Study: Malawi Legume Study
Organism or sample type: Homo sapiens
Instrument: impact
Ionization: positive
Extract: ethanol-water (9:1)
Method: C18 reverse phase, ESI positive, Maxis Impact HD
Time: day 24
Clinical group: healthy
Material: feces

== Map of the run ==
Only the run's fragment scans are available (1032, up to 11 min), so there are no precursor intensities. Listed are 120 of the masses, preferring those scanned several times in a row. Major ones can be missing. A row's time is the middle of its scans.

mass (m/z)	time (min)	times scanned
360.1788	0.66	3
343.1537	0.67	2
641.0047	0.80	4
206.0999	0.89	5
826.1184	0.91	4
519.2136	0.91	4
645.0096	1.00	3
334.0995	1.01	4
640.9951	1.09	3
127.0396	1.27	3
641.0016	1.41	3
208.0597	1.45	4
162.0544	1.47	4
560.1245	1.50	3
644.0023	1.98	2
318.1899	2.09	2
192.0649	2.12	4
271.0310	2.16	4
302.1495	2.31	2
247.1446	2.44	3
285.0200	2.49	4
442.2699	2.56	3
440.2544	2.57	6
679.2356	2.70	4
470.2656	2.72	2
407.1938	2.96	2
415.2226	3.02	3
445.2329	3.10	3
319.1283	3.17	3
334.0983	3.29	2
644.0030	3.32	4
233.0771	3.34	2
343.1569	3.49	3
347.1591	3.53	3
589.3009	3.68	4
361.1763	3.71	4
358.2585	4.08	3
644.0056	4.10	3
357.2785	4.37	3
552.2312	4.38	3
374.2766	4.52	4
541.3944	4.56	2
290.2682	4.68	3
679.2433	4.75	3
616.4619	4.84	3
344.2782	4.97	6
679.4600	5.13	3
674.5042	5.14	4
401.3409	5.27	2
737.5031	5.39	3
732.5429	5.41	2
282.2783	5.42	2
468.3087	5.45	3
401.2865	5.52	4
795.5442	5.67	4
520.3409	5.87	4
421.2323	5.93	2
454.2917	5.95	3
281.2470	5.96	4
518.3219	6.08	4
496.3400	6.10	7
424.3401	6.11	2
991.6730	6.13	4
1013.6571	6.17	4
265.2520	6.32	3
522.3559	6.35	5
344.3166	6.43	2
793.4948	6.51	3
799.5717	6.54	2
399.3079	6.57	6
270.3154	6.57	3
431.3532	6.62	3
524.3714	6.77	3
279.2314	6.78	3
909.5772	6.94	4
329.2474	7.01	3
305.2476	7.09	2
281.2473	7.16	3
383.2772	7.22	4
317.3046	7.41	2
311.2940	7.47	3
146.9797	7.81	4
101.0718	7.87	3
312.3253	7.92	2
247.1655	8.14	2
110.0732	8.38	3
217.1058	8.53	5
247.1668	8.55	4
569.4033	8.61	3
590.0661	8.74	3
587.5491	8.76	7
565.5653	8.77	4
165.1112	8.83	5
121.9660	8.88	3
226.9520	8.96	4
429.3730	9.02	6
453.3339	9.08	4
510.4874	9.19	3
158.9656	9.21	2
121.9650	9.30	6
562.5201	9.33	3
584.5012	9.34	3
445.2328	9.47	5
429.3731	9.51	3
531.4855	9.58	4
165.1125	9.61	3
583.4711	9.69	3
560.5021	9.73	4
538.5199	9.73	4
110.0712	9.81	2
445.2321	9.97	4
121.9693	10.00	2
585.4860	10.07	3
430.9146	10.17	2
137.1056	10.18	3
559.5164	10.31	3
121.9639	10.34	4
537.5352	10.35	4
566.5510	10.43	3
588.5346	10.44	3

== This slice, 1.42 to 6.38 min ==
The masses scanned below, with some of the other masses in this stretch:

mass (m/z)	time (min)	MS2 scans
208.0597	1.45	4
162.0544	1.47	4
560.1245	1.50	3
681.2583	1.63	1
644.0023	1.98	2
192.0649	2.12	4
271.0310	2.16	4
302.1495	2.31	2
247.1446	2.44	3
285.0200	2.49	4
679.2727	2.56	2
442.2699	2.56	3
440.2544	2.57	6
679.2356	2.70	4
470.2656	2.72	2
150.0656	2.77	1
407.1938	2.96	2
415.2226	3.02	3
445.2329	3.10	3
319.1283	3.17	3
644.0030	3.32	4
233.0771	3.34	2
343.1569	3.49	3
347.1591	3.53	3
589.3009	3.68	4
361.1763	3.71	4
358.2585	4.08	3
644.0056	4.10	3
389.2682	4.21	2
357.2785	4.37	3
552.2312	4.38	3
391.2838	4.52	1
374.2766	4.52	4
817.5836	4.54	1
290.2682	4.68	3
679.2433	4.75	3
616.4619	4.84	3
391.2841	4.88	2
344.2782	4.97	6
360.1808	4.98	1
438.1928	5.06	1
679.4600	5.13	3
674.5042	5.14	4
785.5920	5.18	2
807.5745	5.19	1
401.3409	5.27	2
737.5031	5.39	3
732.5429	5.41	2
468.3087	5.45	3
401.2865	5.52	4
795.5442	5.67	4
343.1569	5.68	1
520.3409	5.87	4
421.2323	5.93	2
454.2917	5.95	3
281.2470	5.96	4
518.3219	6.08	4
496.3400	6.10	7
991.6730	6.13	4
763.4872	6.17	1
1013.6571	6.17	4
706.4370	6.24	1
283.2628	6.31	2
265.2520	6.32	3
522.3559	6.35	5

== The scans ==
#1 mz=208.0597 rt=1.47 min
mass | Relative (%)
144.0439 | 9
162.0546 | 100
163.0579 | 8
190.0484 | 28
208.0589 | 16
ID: C10H10NO4+; most likely C10H9NO4 as [M+H]+. No structure assigned.
Structure candidates for C10H9NO4 [M+H]+, most likely first: 2-(6-hydroxy-2-oxo-1,3-dihydroindol-3-yl)acetic acid, O=C(O)CC1C(=O)Nc2cc(O)ccc21, p=0.08 | 2-(7-hydroxy-2-oxo-1,3-dihydroindol-3-yl)acetic acid, O=C(O)CC1C(=O)Nc2c(O)cccc21, p=0.07 | 2-(5-hydroxy-2-oxo-1,3-dihydroindol-3-yl)acetic acid, O=C(O)CC1C(=O)Nc2ccc(O)cc21 (in silico), p=0.05 | not listed, p=0.80

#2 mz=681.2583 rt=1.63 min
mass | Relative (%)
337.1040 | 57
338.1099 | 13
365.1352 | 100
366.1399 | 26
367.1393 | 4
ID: Ranked ion formulas (unconfirmed): C29H45O18+, score 0.36. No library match.

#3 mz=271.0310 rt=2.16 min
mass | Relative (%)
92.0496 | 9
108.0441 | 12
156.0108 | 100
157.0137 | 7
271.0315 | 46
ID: Fragments: 156.0108 C6H6NO2S+, 108.0441 C6H6NO+, 92.0496 C6H6N+. sulfamethizole, C9H10N4O2S2, [M+H]+, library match (level 2). SMILES Cc1nnc(NS(=O)(=O)c2ccc(N)cc2)s1

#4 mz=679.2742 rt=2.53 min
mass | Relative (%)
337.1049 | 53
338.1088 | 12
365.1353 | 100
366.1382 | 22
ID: Ranked ion formulas (unconfirmed): C35H44NaO12+, score 0.15. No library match.

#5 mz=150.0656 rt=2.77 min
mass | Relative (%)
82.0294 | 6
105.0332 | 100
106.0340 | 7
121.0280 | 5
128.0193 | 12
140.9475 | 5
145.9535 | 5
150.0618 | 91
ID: Fragments with one fitting formula: 82.0294 C4H4NO+. Ranked ion formulas (unconfirmed): C7H8N3O+, score 0.55. If right, neutral C7H7N3O, [M+H]+. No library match.

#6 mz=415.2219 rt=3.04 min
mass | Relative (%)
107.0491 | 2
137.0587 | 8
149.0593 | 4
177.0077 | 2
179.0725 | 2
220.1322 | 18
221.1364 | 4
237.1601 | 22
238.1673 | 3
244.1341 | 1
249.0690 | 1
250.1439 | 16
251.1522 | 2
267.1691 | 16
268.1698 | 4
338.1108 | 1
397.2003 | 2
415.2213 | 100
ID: Peaks explained: 267.1691 C14H23N2O3+, 237.1601 C13H21N2O2+, 220.1322 C13H18NO2+. C23H31N2O5+; most likely C23H30N2O5 as [M+H]+. No structure assigned. Likely class: Phenols.
Structure candidates for C23H30N2O5 [M+H]+, most likely first: COc1cc(CCC(=O)NCCCCNC(=O)CCc2ccc(O)cc2)ccc1O (in silico), p=0.20 | not listed, p=0.80

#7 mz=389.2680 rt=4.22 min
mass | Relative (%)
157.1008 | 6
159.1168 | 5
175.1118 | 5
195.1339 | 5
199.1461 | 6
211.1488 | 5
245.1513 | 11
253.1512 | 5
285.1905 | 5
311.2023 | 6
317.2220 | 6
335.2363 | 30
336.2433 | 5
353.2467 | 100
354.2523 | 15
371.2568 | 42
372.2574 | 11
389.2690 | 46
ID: Assigned product ions: 371.2568 C24H35O3+, 353.2467 C24H33O2+, 335.2363 C24H31O+, 311.2023 C21H27O2+, 159.1168 C12H15+, 157.1008 C12H13+. Composition C24H37O4+; not identified further.

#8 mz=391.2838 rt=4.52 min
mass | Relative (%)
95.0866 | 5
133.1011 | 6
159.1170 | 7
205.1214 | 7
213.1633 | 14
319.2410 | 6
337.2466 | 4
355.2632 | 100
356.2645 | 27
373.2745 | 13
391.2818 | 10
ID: Fragments: 355.2632 C24H35O2+, 213.1633 C16H21+. Composition C24H39O4+; not identified further. Likely class: Steroids and steroid derivatives.

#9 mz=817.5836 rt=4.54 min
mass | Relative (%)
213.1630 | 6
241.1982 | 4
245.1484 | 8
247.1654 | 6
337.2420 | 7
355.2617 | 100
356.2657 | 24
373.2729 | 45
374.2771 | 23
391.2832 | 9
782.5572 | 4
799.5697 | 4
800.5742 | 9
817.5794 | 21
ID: Assigned ions: 391.2832 C24H39O4+, 373.2729 C24H37O3+, 355.2617 C24H35O2+, 213.1630 C16H21+. Composition C48H81O10+; not identified further.

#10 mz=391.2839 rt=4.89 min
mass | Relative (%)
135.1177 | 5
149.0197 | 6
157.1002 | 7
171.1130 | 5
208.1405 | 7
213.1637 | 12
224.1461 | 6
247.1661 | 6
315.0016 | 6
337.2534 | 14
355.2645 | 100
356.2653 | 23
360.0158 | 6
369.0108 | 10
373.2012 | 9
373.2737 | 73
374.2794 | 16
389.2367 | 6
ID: Fragment formulas: 373.2737 C24H37O3+, 355.2645 C24H35O2+, 337.2534 C24H33O+, 213.1637 C16H21+, 157.1002 C12H13+, 135.1177 C10H15+. Composition C24H39O4+; not identified further. Likely class: Steroids and steroid derivatives.

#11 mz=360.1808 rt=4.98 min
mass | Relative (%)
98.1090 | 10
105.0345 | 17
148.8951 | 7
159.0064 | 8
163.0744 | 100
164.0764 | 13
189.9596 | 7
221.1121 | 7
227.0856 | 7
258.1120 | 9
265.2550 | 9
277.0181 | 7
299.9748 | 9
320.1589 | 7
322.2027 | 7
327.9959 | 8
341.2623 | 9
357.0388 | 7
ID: Fragment formulas: 163.0744 C10H11O2+, 105.0345 C7H5O+. Composition C20H26NO5+; not identified further.

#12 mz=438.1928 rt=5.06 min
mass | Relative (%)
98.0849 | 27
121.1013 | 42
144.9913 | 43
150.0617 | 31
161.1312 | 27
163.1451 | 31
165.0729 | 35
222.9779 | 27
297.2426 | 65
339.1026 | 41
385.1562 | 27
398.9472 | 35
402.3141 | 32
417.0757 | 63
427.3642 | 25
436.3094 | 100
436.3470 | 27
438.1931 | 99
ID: Tentative composition C23H29NNaO6+. This ion alone may not settle the call.

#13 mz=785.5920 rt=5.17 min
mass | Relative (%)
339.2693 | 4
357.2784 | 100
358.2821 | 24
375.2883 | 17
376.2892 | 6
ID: Assigned ions: 375.2883 C24H39O3+, 357.2784 C24H37O2+, 339.2693 C24H35O+. Composition C48H81O8+; not identified further.

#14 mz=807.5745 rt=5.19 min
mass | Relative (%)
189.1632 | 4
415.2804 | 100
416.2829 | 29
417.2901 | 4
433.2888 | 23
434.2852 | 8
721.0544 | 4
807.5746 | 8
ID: Peaks explained: 415.2804 C24H40NaO4+, 189.1632 C14H21+. Composition C48H80NaO8+; not identified further.

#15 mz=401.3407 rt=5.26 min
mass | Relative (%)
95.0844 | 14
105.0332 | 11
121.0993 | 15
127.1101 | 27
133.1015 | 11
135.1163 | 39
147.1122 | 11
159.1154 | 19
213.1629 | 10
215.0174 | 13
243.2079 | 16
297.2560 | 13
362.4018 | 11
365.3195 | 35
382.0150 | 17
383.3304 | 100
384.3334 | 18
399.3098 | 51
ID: Fragments: 383.3304 C27H43O+, 365.3195 C27H41+, 297.2560 C22H33+, 135.1163 C10H15+, 105.0332 C7H5O+, 95.0844 C7H11+. Composition C27H45O2+; not identified further.
Structure candidates, most likely first: alfacalcidol, C=C1C(=CC=C2CCCC3(C)C2CCC3C(C)CCCC(C)C)CC(O)CC1O as [M+H]+, p=0.34 | cholesta-5,7-dien-3beta,25-diol, CC(CCCC(C)(C)O)C1CCC2C3=CC=C4CC(O)CCC4(C)C3CCC21C as [M+H]+, p=0.10 | 7alpha,25-dihydroxycholesterol, CC(CCCC(C)(C)O)C1CCC2C3C(O)C=C4CC(O)CCC4(C)C3CCC12C as [M+H-H2O]+, p=0.08 | 24S,25-dihydroxycholesterol, CC(CCC(O)C(C)(C)O)C1CCC2C3CC=C4CC(O)CCC4(C)C3CCC12C as [M+H-H2O]+, p=0.05 | 3beta-hydroxy-5-cholesten-26-al, CC(C=O)CCCC(C)C1CCC2C3CC=C4CC(O)CCC4(C)C3CCC12C as [M+H]+, p=0.04 | not listed, p=0.39

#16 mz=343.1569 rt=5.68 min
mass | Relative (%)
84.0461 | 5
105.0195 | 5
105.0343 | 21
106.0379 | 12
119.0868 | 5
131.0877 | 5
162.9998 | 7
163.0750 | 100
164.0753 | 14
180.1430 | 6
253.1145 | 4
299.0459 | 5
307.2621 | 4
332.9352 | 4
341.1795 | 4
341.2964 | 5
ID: Formula: undetermined. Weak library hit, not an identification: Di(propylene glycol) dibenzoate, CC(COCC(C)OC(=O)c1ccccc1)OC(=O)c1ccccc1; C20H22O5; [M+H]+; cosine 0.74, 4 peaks.

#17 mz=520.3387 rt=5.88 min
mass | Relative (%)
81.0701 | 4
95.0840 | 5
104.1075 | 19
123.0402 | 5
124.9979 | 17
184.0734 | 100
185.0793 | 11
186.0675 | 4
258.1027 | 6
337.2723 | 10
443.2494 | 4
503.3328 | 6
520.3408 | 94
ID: [M+H]+ of LPC 18:2, C26H50NO7P (rule-based lipid annotation). Double-bond position and branching are not determined.

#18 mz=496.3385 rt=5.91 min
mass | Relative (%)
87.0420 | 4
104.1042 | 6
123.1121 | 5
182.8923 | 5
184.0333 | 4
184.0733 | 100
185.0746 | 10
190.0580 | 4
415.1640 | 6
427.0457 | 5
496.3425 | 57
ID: Composition C24H51NO7P+; not identified further.

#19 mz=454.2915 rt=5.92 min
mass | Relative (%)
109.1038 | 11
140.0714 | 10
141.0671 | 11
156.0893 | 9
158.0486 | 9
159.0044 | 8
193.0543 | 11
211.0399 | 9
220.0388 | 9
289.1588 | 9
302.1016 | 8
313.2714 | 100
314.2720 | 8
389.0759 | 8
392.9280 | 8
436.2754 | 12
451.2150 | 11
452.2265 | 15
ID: Assigned ions: 313.2714 C19H37O3+, 159.0044 C2H8O6P+, 141.0671 C4H14O3P+, 140.0714 C7H10NO2+. [M+H]+ of LPE 16:0, C21H44NO7P (rule-based lipid annotation). The spectrum gives chain length, not branching or attachment site.

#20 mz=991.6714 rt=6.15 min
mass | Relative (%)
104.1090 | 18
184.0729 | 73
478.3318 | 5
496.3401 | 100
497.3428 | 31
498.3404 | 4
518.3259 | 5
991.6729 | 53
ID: Composition C48H101N2O14P2+; not identified further. Likely class: Glycerophospholipids.

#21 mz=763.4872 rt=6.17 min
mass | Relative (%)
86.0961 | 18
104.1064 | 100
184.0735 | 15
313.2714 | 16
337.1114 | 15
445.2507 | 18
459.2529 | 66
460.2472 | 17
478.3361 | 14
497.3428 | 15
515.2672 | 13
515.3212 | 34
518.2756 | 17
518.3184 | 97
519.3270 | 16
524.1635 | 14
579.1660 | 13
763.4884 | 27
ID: Fragments with one fitting formula: 104.1064 C5H14NO+, 86.0961 C5H12N+. Often a marker: 104.1064 (choline); isomers are possible. Formula: undetermined. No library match.

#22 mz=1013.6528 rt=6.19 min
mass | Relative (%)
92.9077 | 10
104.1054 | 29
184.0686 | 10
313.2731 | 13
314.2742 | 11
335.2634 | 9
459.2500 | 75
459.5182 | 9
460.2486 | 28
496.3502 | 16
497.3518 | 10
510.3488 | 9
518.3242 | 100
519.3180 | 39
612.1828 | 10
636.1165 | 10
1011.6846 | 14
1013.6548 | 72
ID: Composition C48H100N2NaO14P2+; not identified further. This ion alone may not settle the call.

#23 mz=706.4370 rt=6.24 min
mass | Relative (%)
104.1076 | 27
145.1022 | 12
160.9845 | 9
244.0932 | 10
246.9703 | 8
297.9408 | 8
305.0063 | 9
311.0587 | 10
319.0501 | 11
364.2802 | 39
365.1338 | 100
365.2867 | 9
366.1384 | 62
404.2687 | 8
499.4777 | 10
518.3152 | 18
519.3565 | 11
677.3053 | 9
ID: Fragments with one fitting formula: 145.1022 C11H13+, 104.1076 C5H14NO+. Often a marker: 104.1076 (choline); isomers are possible. Formula: undetermined. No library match.

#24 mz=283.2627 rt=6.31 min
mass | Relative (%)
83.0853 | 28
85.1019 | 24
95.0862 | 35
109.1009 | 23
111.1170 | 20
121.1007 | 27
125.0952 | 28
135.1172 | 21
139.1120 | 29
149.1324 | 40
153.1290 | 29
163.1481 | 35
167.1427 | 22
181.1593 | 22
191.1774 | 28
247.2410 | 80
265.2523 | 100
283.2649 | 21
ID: Fragments: 265.2523 C18H33O+, 247.2410 C18H31+, 149.1324 C11H17+, 139.1120 C9H15O+, 95.0862 C7H11+, 83.0853 C6H11+. Composition C18H35O2+; not identified further.

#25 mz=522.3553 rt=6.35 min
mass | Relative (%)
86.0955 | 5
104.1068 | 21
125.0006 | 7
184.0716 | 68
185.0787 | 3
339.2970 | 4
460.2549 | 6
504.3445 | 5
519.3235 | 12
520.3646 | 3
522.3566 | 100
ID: Peaks explained: 504.3445 C26H51NO6P+, 125.0006 C2H6O4P+, 104.1068 C5H14NO+, 86.0955 C5H12N+. Fragments are those of a lysophosphatidylcholine. Mass fits LPC 18:1, C26H52NO7P, as [M+H]+. The chain is known only by its carbons and double bonds.

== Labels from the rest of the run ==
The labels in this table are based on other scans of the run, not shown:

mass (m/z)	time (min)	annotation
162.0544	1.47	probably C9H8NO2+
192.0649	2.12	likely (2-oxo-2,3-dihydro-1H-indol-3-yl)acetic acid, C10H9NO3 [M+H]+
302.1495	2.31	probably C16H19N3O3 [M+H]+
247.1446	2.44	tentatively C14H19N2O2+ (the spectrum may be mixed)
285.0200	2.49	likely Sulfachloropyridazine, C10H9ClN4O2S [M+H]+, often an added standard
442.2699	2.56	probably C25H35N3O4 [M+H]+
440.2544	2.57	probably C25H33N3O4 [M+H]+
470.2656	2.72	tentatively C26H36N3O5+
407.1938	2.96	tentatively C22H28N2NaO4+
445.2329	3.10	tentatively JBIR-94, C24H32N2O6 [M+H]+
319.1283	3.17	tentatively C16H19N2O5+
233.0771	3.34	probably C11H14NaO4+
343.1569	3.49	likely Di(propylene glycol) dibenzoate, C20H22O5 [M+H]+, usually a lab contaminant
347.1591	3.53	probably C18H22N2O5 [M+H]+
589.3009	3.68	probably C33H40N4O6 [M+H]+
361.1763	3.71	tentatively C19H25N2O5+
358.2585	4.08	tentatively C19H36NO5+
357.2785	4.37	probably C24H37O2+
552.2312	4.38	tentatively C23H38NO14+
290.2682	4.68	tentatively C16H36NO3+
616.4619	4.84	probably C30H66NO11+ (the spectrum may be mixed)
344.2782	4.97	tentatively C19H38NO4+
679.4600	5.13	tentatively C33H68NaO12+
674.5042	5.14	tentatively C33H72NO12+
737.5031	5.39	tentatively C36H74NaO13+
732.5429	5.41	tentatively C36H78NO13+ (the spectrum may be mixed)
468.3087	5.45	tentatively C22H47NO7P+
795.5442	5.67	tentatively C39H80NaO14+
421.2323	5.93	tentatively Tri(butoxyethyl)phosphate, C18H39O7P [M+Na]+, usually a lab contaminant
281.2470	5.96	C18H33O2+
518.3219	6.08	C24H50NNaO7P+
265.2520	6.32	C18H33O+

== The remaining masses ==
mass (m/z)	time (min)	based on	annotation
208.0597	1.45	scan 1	probably C10H9NO4 [M+H]+
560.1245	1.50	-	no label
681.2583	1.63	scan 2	no label
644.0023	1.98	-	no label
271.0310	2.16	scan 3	putatively sulfamethizole, C9H10N4O2S2 [M+H]+, often an added standard
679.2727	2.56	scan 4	no label
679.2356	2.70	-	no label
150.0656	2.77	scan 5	no label
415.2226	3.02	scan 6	probably C23H30N2O5 [M+H]+
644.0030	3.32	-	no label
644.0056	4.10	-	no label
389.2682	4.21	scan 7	C24H37O4+
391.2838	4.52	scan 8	C24H39O4+
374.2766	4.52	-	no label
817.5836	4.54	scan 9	C48H81O10+
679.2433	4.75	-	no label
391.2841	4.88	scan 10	C24H39O4+
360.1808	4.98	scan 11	C20H26NO5+
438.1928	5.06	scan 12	tentatively C23H29NNaO6+
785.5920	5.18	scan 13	C48H81O8+
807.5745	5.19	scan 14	C48H80NaO8+
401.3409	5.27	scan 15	C27H45O2+
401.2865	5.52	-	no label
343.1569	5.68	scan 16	no label
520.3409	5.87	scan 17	LPC 18:2, C26H50NO7P [M+H]+
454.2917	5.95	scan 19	LPE 16:0, C21H44NO7P [M+H]+
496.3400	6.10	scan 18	C24H51NO7P+
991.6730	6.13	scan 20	C48H101N2O14P2+
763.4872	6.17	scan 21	no label
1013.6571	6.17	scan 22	probably C48H100N2NaO14P2+
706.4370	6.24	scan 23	no label
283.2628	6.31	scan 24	C18H35O2+
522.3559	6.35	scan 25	LPC 18:1, C26H52NO7P [M+H]+